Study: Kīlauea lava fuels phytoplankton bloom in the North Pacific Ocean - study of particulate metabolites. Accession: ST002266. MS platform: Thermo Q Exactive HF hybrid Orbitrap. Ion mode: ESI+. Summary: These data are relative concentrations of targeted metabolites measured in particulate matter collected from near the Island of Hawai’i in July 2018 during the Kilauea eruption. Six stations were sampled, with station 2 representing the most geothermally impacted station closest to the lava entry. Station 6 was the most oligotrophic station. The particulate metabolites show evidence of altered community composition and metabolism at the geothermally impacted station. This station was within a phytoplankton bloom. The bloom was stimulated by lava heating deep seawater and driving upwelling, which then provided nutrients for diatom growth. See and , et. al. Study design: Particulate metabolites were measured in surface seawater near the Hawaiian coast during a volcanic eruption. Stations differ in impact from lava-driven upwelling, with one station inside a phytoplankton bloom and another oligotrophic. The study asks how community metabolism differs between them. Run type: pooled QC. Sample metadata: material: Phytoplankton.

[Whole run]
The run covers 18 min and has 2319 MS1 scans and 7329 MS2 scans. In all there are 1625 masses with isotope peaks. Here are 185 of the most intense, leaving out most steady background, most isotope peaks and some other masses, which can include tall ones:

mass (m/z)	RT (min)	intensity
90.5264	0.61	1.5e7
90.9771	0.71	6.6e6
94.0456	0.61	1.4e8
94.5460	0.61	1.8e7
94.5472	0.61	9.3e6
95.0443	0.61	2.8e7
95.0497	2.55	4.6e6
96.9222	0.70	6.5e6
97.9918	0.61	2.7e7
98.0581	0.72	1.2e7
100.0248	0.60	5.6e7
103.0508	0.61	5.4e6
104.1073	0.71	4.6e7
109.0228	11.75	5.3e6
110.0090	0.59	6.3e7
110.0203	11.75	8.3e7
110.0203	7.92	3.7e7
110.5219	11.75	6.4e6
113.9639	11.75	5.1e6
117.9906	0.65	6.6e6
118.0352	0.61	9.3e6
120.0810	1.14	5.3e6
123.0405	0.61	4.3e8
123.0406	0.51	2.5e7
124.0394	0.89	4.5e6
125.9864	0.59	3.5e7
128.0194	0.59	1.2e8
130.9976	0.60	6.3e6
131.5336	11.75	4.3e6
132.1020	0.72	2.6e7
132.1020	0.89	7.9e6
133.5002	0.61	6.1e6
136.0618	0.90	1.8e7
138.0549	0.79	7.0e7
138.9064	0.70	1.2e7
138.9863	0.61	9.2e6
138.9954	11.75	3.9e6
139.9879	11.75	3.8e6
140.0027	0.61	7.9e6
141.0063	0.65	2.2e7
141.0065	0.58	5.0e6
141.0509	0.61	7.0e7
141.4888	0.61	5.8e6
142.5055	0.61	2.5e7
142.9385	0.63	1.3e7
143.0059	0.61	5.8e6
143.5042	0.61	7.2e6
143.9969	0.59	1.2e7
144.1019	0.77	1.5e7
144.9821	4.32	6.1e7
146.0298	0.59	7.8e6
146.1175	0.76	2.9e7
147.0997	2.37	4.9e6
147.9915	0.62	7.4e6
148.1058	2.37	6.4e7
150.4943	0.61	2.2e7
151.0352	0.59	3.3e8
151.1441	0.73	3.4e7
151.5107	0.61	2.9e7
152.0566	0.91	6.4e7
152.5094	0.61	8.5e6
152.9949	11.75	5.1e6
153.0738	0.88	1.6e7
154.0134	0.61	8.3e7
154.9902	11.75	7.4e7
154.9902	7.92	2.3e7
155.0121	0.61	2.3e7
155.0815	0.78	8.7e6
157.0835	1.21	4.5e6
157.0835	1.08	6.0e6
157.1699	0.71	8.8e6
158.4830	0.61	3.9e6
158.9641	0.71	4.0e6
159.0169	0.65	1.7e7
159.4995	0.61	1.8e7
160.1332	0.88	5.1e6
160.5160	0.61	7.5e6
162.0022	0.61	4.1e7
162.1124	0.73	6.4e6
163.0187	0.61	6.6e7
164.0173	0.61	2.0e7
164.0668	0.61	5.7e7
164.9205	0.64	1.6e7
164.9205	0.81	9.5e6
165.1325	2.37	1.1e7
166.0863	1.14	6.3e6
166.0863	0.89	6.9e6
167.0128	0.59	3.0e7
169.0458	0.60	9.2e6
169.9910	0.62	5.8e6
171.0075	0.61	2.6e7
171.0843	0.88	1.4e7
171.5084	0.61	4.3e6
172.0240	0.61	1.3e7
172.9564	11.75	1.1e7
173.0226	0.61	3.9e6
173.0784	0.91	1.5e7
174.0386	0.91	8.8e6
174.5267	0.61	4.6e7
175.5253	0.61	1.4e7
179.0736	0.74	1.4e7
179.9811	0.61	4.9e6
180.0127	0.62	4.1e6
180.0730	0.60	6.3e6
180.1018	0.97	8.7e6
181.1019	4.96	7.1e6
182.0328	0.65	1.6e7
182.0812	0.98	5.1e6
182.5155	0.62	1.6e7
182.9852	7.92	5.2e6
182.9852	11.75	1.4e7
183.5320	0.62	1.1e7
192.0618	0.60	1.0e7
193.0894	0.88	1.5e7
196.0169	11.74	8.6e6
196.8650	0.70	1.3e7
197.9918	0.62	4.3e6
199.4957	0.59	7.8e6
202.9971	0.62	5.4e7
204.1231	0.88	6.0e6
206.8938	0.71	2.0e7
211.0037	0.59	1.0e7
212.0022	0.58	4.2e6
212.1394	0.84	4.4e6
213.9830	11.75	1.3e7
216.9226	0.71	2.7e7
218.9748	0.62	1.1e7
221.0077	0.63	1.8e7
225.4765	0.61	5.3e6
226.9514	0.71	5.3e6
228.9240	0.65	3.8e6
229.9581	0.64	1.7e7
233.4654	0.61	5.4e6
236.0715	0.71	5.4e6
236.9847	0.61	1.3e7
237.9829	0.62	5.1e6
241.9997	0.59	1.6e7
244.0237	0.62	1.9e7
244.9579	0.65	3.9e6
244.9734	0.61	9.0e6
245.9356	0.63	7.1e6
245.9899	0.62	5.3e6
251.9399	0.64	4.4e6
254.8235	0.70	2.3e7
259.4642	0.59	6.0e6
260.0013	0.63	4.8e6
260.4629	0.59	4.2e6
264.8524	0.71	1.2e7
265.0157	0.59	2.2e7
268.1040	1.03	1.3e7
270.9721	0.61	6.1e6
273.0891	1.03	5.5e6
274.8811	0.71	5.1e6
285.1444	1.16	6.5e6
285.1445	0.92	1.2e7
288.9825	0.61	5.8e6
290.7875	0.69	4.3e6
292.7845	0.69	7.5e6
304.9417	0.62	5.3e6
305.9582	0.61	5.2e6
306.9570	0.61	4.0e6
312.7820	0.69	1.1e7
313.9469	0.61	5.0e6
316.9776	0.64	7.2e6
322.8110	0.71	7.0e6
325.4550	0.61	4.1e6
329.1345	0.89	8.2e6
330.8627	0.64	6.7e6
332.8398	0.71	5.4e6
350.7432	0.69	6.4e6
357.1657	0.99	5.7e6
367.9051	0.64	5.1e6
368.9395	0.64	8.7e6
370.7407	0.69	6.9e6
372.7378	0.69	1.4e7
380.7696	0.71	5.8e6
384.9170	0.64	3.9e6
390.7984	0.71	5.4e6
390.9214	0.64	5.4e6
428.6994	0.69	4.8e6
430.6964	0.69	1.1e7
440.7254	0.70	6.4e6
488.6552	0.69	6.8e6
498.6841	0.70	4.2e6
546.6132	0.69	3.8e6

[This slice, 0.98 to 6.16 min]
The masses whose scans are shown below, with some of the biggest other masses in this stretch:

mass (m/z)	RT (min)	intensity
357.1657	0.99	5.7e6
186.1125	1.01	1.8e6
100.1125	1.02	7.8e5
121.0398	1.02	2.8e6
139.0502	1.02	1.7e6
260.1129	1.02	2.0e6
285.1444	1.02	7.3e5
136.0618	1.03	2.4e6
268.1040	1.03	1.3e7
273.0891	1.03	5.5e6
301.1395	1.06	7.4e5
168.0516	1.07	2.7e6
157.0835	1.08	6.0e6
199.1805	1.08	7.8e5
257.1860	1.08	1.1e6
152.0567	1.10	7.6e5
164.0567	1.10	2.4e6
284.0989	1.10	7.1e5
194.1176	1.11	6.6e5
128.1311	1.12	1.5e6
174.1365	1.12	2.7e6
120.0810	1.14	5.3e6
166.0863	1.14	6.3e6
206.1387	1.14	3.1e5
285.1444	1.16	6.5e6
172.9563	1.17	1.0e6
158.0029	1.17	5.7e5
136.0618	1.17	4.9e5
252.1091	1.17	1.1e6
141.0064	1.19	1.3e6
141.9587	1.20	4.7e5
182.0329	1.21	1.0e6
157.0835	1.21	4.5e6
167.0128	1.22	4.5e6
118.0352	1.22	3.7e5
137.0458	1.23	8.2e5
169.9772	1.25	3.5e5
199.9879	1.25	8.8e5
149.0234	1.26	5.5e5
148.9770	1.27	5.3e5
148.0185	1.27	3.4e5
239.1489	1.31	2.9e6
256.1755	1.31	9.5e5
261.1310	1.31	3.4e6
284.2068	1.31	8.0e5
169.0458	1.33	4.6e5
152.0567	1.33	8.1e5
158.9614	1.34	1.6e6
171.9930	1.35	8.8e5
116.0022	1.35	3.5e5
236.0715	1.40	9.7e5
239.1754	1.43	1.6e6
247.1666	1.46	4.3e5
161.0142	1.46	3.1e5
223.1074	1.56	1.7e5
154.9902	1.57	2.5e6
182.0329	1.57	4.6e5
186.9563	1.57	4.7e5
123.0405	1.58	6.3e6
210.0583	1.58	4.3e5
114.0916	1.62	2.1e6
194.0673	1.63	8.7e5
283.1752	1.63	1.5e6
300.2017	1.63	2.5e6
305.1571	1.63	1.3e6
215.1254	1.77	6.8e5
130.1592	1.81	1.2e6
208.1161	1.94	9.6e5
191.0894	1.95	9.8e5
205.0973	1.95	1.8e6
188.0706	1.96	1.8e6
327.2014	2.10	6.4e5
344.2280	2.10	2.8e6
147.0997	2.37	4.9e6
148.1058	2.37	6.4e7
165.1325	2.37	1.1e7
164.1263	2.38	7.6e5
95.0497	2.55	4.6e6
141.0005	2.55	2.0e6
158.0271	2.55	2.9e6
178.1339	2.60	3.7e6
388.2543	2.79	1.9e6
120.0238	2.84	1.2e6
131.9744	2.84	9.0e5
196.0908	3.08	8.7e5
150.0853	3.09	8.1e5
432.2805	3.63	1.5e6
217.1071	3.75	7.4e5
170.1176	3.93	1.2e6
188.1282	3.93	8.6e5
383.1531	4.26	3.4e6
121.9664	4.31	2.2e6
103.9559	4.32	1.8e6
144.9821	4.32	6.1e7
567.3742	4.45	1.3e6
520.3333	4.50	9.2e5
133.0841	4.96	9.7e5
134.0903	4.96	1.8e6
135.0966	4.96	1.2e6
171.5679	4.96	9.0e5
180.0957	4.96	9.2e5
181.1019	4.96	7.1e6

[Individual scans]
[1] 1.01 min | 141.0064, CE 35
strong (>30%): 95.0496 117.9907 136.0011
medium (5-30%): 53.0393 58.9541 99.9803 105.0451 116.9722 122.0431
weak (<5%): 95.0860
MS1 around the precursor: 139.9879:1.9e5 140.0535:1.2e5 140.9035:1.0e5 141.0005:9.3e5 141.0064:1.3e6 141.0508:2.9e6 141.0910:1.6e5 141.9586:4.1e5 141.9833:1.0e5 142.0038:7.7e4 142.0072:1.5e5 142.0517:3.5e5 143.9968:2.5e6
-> No confident formula. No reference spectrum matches. The spectrum may be mixed.

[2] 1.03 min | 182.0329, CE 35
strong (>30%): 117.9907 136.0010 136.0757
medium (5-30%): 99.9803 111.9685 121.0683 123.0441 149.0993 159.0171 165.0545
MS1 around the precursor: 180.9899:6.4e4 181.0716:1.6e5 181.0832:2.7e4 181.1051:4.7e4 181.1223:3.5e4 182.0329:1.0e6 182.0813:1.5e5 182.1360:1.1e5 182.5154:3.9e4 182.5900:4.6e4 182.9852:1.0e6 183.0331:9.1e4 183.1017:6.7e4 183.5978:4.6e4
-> No confident formula. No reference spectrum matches.

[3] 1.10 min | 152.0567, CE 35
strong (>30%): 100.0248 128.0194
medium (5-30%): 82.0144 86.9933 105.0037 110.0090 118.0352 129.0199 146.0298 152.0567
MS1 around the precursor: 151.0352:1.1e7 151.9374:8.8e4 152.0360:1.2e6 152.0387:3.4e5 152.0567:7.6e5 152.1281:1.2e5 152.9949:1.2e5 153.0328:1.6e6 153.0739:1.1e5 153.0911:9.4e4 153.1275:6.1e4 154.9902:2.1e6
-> The ion is C5H6N5O+. A better scan would help confirm this. Much of the strong signal is not assigned to this ion. The spectrum may be mixed.

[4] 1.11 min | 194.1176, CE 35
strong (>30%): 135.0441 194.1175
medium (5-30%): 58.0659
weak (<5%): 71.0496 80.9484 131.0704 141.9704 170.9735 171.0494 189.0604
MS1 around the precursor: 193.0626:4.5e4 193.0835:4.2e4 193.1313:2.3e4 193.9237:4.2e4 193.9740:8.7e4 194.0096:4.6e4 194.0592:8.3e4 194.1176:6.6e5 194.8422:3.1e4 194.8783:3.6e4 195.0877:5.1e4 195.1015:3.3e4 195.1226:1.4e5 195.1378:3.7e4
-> Tentatively (4-carboxyphenyl)methyl-trimethylazanium, C[N+](C)(C)Cc1ccc(C(=O)O)cc1 (C11H16NO2, [M]+).
Chance of each structure for C11H16NO2 [M]+: (4-carboxyphenyl)methyl-trimethylazanium, C[N+](C)(C)Cc1ccc(C(=O)O)cc1 (0.56); (3-carboxyphenyl)methyl-trimethylazanium, C[N+](C)(C)Cc1cccc(C(=O)O)c1 (0.06); none of these (0.38)
Peak formulas, by exact mass: 58.0659 C3H8N+ (loss of C8H8O2); 135.0441 C8H7O2+ (loss of C3H9N); 194.1175 precursor

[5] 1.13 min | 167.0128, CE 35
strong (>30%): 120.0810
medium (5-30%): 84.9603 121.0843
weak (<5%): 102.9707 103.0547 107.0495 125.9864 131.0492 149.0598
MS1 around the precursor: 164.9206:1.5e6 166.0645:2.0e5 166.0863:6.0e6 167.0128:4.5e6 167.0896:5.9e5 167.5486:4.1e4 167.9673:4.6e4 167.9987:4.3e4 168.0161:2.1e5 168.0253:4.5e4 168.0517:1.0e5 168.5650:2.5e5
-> Probably not a sample metabolite as such: calcium adduct ion, CaC5H7N2O2+. A better scan would help confirm this.

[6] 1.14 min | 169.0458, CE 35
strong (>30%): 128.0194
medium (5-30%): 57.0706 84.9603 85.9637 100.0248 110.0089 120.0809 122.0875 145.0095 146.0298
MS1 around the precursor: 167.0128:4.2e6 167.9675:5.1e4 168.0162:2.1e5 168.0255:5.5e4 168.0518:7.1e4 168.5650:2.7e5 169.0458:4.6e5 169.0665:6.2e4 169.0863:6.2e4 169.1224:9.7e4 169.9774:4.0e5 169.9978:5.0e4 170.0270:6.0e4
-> Probably not a sample metabolite as such: magnesium adduct ion, MgC5H9N2O3+. The spectrum may be mixed.

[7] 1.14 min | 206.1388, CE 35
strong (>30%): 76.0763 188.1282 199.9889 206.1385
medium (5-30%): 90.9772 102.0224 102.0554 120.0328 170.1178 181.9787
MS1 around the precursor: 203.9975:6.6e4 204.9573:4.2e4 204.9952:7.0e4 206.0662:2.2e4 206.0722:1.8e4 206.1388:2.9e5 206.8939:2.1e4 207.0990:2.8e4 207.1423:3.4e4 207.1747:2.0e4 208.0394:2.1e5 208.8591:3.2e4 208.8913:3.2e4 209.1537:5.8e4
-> Tentatively Dexpanthenol, CC(C)(CO)C(O)C(=O)NCCCO or a related isomer (C9H19NO4, [M+H]+). Likely class: Fatty Acyls.
Chance of each structure for C9H19NO4 [M+H]+: Dexpanthenol, CC(C)(CO)C(O)C(=O)NCCCO (0.33); CC(C)(CO)C(O)C(=O)OCCCN (in silico) (0.04); 2,4-dihydroxy-N-(3-hydroxypropyl)-2,3-dimethylbutanamide, CC(CO)C(C)(O)C(=O)NCCCO (0.04); none of these (0.59)
Peak formulas, by exact mass: 76.0763 C3H10NO+ (loss of C6H10O3); 102.0554 C4H8NO2+ (loss of C5H12O2); 170.1178 C9H16NO2+ (loss of 2 H2O); 188.1282 C9H18NO3+ (loss of H2O); 206.1385 precursor

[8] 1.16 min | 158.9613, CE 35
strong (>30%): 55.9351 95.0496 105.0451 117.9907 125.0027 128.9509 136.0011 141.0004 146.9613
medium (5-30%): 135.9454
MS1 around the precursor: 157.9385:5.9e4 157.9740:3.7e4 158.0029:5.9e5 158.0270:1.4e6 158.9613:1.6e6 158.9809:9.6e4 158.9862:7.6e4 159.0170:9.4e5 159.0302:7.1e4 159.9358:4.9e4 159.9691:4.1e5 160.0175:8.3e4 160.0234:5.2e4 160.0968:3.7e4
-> Neutral losses: CH2O to 128.9509. No confident formula. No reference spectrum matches.

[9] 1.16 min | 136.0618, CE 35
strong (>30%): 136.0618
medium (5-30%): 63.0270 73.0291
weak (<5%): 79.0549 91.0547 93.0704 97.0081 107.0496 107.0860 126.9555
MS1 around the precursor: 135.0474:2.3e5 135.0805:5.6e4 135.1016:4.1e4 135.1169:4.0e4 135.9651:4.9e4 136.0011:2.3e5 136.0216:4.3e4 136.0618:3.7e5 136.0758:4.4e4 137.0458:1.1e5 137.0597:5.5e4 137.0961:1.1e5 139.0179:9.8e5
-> No confident formula. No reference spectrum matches. The spectrum may be mixed.

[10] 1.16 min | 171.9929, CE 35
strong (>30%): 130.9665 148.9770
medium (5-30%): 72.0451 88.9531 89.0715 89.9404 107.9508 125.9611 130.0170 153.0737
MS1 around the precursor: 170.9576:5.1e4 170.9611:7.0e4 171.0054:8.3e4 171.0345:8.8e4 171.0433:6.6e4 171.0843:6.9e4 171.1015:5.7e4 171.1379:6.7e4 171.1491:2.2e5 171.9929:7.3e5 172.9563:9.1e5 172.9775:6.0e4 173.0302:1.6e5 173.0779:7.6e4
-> Reads as inorganic or metal-containing ion.

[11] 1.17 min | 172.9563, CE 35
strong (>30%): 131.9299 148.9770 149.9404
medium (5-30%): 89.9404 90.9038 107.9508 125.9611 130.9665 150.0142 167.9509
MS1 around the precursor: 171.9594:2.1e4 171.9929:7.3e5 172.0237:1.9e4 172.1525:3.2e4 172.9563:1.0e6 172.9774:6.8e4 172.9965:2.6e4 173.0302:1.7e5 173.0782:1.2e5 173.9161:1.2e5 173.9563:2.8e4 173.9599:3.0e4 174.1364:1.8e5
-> Reads as inorganic or metal-containing ion.

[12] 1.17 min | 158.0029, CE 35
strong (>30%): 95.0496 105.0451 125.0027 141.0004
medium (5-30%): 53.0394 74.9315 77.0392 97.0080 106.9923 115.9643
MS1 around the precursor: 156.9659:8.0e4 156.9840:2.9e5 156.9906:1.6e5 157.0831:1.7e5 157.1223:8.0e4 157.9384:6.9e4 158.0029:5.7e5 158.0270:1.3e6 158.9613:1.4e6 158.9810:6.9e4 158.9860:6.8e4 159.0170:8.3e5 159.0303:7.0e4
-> No confident formula. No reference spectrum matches. The spectrum may be mixed.

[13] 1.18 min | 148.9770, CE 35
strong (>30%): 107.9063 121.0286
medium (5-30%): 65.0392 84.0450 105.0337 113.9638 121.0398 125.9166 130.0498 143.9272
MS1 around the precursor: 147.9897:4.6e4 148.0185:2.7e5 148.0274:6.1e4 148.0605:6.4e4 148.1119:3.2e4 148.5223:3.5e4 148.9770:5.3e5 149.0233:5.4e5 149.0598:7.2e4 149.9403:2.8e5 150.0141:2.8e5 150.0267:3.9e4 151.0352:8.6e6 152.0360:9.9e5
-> No confident formula. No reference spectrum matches. The spectrum may be mixed.

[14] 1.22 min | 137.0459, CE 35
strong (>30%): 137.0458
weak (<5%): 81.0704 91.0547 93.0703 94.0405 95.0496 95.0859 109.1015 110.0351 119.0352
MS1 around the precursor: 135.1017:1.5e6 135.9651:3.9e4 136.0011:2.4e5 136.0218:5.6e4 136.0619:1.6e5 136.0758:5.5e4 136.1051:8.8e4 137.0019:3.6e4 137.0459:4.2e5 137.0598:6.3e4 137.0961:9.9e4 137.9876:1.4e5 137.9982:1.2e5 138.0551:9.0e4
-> Likely Hypoxanthine, Oc1ncnc2nc[nH]c12 (C5H4N4O, [M+H]+).

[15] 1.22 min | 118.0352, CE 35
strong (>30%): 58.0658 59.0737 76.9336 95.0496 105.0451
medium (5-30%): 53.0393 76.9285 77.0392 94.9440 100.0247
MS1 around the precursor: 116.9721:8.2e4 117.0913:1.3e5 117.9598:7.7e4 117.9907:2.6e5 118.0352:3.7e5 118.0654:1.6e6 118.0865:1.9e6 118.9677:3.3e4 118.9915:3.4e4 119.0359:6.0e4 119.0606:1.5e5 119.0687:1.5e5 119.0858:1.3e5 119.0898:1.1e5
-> No confident formula. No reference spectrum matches. The spectrum may be mixed.

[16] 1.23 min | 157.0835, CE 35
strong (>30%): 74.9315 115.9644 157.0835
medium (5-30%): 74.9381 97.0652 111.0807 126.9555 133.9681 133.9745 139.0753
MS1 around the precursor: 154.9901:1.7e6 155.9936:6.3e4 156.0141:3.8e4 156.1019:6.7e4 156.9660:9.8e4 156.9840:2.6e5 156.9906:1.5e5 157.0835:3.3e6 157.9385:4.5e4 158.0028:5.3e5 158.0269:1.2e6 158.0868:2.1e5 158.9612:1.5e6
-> The ion is C6H14NaO3+. Another ion of the same compound would help confirm this.

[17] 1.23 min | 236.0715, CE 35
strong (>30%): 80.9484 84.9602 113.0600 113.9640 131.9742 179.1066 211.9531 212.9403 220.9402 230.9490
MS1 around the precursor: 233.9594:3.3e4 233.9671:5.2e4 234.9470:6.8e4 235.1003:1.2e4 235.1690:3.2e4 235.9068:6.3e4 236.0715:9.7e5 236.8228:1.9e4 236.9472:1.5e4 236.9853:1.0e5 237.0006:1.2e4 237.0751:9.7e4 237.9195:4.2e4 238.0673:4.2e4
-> No confident formula. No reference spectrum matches.

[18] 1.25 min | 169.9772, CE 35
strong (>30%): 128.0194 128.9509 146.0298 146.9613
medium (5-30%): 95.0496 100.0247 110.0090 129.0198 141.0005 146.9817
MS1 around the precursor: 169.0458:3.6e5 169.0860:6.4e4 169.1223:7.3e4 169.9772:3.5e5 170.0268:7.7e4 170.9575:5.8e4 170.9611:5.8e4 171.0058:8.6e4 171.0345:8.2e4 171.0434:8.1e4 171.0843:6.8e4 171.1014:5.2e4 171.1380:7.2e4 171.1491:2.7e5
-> Probably not a sample metabolite as such: iron adduct ion, FeC4H6N2O2+.

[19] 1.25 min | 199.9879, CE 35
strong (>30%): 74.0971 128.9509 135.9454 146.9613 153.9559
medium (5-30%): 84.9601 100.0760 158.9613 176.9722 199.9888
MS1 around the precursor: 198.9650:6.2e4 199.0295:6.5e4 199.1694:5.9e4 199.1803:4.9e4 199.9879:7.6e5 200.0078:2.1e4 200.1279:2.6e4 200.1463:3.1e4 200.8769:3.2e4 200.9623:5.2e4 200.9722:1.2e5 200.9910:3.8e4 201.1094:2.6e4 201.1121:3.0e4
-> Reads as inorganic or metal-containing ion.

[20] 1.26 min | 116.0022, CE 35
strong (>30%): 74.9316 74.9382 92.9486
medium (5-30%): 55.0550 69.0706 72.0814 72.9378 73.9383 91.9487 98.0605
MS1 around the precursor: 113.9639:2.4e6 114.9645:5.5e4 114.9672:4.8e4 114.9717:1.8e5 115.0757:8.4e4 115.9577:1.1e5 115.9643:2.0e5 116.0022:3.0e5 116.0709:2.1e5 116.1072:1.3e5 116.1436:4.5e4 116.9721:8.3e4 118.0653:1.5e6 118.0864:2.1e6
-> Reads as inorganic or metal-containing ion. The spectrum may be mixed.

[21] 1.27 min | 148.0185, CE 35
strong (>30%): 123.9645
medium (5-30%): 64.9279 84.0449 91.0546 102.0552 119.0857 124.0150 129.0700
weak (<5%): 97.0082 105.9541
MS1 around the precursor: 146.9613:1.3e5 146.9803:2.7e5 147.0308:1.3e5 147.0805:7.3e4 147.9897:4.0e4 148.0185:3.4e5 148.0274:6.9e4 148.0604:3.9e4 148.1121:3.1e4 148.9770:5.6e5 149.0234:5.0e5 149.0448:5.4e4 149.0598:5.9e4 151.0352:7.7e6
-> Reads as inorganic or metal-containing ion.

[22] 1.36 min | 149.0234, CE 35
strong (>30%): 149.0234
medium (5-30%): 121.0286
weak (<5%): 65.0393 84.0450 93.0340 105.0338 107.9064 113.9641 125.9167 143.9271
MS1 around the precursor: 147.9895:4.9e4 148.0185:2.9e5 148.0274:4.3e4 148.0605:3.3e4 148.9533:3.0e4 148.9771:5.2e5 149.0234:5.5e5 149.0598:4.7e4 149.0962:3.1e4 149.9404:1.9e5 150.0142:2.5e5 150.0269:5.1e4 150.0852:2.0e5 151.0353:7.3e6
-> The ion is C8H5O3+.
Peak formulas, by exact mass: 65.0393 C5H5+ (loss of C3O3); 93.0340 C6H5O+ (loss of C2O2); 105.0338 C7H5O+ (loss of CO2); 121.0286 C7H5O2+ (loss of CO); 149.0234 precursor

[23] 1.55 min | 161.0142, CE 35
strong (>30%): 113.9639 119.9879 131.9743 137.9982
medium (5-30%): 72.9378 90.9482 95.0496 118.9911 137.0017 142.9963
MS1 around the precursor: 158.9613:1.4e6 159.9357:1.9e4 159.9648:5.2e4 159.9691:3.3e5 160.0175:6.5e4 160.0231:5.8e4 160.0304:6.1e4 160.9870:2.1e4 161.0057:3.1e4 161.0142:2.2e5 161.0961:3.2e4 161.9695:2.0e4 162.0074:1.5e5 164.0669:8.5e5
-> Probably not a sample metabolite as such: chromium adduct ion, CrC3H11NO3+.

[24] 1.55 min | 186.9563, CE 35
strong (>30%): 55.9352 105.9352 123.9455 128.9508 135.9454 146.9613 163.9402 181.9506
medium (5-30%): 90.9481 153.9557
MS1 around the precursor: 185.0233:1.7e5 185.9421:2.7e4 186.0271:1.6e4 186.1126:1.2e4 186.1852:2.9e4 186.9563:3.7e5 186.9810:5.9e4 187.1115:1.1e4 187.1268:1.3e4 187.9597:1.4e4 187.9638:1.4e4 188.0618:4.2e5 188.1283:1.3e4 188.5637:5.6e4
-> Reads as inorganic or metal-containing ion.

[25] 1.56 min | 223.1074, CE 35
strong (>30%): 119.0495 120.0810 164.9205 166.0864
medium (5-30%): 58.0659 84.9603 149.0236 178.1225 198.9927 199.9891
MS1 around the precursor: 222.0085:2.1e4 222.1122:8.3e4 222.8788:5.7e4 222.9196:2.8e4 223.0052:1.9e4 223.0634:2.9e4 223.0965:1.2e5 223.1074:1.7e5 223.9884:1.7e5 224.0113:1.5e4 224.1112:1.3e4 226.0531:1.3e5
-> Tentatively Glycyl-phenylalanine, NCC(=O)NC(Cc1ccccc1)C(=O)O or a related isomer (C11H14N2O3, [M+H]+). Likely class: Carboxylic acids and derivatives. The spectrum may be mixed.
Chance of each structure for C11H14N2O3 [M+H]+: Glycyl-phenylalanine, NCC(=O)NC(Cc1ccccc1)C(=O)O (0.42); none of these (0.58)
Peak formulas, by exact mass: 58.0659 C3H8N+ (loss of C8H7NO3); 119.0495 C8H7O+ (loss of C3H8N2O2); 120.0810 C8H10N+ (loss of C3H5NO3); 149.0236 C8H5O3+ (loss of C3H10N2); 166.0864 C9H12NO2+ (loss of C2H3NO)

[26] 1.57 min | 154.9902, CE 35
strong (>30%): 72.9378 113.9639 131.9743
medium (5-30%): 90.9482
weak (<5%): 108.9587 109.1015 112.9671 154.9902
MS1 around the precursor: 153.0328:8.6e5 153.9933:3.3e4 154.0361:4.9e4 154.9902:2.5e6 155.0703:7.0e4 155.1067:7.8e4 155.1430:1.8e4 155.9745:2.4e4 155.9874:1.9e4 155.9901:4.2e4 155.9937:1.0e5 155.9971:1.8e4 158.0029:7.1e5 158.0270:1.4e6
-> Reads as inorganic or metal-containing ion.

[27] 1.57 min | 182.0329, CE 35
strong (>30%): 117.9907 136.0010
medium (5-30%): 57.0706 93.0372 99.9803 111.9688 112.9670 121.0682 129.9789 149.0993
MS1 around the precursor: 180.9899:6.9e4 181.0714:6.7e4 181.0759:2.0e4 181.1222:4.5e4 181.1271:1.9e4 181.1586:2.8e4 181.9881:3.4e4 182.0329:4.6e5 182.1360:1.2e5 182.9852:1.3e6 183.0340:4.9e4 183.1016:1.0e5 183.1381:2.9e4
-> No confident formula. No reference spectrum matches.

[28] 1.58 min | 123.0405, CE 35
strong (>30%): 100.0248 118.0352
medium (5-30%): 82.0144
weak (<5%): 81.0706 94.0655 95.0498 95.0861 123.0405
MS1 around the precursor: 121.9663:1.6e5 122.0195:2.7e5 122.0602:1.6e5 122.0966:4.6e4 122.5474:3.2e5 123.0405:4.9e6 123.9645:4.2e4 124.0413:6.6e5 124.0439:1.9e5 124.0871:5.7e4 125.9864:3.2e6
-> Probably not a sample metabolite as such: magnesium adduct ion, MgC4H7N2O+.

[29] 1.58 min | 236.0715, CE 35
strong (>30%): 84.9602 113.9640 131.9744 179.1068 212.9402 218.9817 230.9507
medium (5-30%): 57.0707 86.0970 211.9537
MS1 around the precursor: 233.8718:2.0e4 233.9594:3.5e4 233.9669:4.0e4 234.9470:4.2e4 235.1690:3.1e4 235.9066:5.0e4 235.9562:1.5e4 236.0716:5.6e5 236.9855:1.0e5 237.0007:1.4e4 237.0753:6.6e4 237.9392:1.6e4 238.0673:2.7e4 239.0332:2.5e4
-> Tentative composition C10H15NNaO2S+. Another ion of the same compound would help confirm this.

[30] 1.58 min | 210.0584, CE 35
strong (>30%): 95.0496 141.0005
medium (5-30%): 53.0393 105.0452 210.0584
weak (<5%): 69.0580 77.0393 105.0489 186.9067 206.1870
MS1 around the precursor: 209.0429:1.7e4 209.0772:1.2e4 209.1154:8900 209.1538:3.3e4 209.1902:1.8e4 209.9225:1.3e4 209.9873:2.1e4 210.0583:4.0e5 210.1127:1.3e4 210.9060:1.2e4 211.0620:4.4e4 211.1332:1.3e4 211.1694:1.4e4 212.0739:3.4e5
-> The ion is C10H12NO2S+. Likely class: Benzene and substituted derivatives.
Peak formulas, by exact mass: 53.0393 C4H5+ (loss of C6H7NO2S); 95.0496 C6H7O+ (loss of C4H5NOS); 141.0005 C6H5O2S+ (loss of C4H7N); 210.0584 precursor

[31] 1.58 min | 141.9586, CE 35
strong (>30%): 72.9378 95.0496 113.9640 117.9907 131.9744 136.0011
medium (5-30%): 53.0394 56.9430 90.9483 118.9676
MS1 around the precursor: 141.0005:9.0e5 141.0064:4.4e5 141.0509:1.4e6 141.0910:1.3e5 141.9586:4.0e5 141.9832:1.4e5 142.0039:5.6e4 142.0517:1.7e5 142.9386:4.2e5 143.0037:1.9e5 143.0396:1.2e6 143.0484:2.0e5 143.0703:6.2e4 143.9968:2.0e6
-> Probably not a sample metabolite as such: iron adduct ion, FeC3H4NO2+. A better scan would help confirm this. The spectrum may be mixed.

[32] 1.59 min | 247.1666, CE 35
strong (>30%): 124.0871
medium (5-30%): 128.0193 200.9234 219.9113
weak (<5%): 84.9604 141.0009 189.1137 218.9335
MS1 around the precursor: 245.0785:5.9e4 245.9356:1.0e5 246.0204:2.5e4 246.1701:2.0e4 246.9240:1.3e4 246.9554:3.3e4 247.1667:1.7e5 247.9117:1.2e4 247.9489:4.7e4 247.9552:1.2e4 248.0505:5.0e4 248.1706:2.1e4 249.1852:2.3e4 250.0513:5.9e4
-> Tentative composition C12H19N6+. A better scan would help confirm this.
Peak formulas, by exact mass: 124.0871 C6H10N3+ (loss of C6H9N3)

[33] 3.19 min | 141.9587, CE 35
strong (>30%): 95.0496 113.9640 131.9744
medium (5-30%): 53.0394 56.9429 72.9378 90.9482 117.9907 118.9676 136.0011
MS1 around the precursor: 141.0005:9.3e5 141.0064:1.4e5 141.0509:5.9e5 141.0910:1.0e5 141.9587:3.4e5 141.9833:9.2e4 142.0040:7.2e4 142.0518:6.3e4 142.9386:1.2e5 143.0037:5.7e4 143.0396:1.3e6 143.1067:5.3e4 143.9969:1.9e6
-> Reads as inorganic or metal-containing ion.

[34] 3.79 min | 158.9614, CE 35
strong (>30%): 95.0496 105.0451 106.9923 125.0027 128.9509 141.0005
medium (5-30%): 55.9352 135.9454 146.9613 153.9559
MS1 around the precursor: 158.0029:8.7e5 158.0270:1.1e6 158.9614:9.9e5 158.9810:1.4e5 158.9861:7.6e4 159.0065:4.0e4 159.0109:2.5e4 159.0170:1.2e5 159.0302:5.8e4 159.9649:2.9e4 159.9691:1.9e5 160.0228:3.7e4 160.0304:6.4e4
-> Neutral losses: CH2O to 128.9509. No confident formula. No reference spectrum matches.

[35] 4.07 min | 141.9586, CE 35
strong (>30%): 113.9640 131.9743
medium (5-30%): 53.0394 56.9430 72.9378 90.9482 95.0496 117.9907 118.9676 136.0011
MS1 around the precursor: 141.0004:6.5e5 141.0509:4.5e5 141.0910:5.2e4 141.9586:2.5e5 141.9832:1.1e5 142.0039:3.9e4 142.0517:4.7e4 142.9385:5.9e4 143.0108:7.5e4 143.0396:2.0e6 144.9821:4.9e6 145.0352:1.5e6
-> Reads as inorganic or metal-containing ion. The spectrum may be mixed.

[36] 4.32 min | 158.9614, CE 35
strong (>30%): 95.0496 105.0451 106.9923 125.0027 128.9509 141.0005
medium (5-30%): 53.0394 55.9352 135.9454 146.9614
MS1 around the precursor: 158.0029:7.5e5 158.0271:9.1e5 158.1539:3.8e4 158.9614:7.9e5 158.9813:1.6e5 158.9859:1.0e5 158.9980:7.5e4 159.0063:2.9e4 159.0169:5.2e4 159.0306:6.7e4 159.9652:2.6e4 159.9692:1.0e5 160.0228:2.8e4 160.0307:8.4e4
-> Reads as salt cluster ion. A better scan would help confirm this.

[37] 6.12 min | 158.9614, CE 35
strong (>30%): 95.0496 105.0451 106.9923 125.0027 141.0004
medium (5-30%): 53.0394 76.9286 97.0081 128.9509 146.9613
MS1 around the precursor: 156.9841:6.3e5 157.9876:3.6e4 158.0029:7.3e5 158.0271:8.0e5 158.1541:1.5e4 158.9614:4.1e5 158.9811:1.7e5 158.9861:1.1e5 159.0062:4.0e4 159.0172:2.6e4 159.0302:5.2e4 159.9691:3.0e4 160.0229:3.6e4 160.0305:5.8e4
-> No confident formula. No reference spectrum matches. The spectrum may be mixed.

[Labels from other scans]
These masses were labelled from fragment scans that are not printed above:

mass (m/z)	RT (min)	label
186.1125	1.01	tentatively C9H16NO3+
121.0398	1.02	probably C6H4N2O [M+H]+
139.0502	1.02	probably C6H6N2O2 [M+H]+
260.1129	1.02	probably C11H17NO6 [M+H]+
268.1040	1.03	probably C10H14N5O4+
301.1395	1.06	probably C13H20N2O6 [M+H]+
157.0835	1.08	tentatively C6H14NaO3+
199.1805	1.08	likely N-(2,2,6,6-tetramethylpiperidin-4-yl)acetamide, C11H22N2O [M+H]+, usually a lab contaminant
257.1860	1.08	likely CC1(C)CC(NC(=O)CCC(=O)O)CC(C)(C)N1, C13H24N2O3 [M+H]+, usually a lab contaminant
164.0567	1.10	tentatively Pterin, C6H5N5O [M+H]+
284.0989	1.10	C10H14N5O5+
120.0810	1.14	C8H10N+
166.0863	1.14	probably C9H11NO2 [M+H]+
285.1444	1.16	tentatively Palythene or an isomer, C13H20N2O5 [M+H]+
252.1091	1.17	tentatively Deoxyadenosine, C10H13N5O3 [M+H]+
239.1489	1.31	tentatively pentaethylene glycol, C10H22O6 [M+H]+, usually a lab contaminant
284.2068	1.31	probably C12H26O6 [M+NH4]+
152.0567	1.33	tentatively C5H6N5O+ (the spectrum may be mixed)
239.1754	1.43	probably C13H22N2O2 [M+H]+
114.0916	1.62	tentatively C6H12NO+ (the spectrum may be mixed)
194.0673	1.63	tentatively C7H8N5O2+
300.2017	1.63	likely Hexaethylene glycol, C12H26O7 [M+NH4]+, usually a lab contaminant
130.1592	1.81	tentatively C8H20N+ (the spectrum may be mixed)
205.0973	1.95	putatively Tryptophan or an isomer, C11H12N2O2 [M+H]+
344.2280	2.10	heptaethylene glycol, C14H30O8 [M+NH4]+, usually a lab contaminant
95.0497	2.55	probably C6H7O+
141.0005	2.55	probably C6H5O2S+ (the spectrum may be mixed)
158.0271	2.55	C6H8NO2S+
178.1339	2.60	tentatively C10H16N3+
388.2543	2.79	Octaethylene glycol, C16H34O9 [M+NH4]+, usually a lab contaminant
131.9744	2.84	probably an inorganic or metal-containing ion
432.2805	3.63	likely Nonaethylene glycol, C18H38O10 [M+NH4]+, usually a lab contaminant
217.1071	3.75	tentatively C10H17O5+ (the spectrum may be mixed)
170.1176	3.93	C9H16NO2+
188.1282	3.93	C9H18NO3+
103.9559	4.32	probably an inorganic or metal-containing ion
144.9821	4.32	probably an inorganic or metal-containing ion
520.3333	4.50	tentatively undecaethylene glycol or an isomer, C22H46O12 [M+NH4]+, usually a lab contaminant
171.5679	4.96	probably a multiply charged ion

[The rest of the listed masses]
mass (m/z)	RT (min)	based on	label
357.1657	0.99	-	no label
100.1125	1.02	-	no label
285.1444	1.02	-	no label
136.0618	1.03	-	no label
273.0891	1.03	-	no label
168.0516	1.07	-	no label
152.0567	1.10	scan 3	probably C5H6N5O+ (the spectrum may be mixed)
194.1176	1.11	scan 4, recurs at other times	tentatively (4-carboxyphenyl)methyl-trimethylazanium, C11H16NO2 [M]+, usually a lab contaminant (perhaps background, or a peak's tail)
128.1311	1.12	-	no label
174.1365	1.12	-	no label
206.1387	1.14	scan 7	tentatively Dexpanthenol or an isomer, C9H19NO4 [M+H]+
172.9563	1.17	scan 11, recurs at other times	probably an inorganic or metal-containing ion (perhaps background, or a peak's tail)
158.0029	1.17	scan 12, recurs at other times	no label (perhaps background, or a peak's tail)
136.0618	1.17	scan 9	no label
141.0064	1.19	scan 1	no label
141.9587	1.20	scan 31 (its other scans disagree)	probably an iron adduct ion
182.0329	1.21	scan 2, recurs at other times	no label (perhaps background, or a peak's tail)
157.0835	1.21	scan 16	probably C6H14NaO3+
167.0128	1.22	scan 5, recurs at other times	probably a calcium adduct ion (perhaps background, or a peak's tail)
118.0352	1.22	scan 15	no label
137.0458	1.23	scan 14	likely Hypoxanthine, C5H4N4O [M+H]+
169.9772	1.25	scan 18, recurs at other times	probably an iron adduct ion (perhaps background, or a peak's tail)
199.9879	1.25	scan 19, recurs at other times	probably an inorganic or metal-containing ion (perhaps background, or a peak's tail)
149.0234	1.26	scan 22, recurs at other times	C8H5O3+ (perhaps background, or a peak's tail)
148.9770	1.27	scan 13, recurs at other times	no label (perhaps background, or a peak's tail)
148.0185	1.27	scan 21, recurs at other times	probably an inorganic or metal-containing ion (perhaps background, or a peak's tail)
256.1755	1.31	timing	probably [M+NH4]+ of the molecule that gives 239.1489 (tentatively pentaethylene glycol), usually a lab contaminant
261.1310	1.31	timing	probably [M+Na]+ of the molecule that gives 239.1489 (tentatively pentaethylene glycol), usually a lab contaminant
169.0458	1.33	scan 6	probably a magnesium adduct ion
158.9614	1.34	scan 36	probably a salt cluster ion
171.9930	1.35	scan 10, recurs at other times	probably an inorganic or metal-containing ion (perhaps background, or a peak's tail)
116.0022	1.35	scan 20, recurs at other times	probably an inorganic or metal-containing ion (perhaps background, or a peak's tail)
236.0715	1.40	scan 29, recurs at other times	tentatively C10H15NNaO2S+ (perhaps background, or a peak's tail)
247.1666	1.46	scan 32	tentatively C12H19N6+
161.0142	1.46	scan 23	probably a chromium adduct ion
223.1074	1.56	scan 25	tentatively Glycyl-phenylalanine or an isomer, C11H14N2O3 [M+H]+ (the spectrum may be mixed)
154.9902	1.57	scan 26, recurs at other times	probably an inorganic or metal-containing ion (perhaps background, or a peak's tail)
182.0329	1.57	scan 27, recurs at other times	no label (perhaps background, or a peak's tail)
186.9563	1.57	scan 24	probably an inorganic or metal-containing ion
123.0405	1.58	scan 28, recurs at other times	probably a magnesium adduct ion (perhaps background, or a peak's tail)
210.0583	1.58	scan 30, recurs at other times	C10H12NO2S+ (perhaps background, or a peak's tail)
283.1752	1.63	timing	probably [M+H]+ of the molecule that gives 300.2017 (likely Hexaethylene glycol), usually a lab contaminant
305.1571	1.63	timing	probably [M+Na]+ of the molecule that gives 300.2017 (likely Hexaethylene glycol), usually a lab contaminant
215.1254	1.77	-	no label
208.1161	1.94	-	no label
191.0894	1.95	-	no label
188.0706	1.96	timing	probably [M+H-NH3]+ of the molecule that gives 205.0973 (putatively Tryptophan or an isomer)
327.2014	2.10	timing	probably [M+H]+ of the molecule that gives 344.2280 (heptaethylene glycol), usually a lab contaminant
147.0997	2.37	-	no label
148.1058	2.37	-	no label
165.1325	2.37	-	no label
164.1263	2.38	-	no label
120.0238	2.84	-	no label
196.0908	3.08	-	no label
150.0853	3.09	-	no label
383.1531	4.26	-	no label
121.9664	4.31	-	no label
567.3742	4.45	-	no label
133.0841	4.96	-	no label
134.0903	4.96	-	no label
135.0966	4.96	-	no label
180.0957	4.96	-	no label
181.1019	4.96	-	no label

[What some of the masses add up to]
- At 1.31 min, 3 masses probably come from one molecule, tentatively pentaethylene glycol (C10H22O6), usually a lab contaminant: 239.1489 [M+H]+, 261.1310 [M+Na]+ and 256.1755 [M+NH4]+.
- At 1.63 min, 3 masses probably come from one molecule, likely Hexaethylene glycol (C12H26O7), usually a lab contaminant: 300.2017 [M+NH4]+, 283.1752 [M+H]+ and 305.1571 [M+Na]+.
- At 1.95 min, 2 masses probably come from one molecule, putatively Tryptophan or an isomer (C11H12N2O2): 205.0973 [M+H]+ and 188.0706 [M+H-NH3]+.
- At 2.10 min, 2 masses probably come from one molecule, heptaethylene glycol (C14H30O8), usually a lab contaminant: 344.2280 [M+NH4]+ and 327.2014 [M+H]+.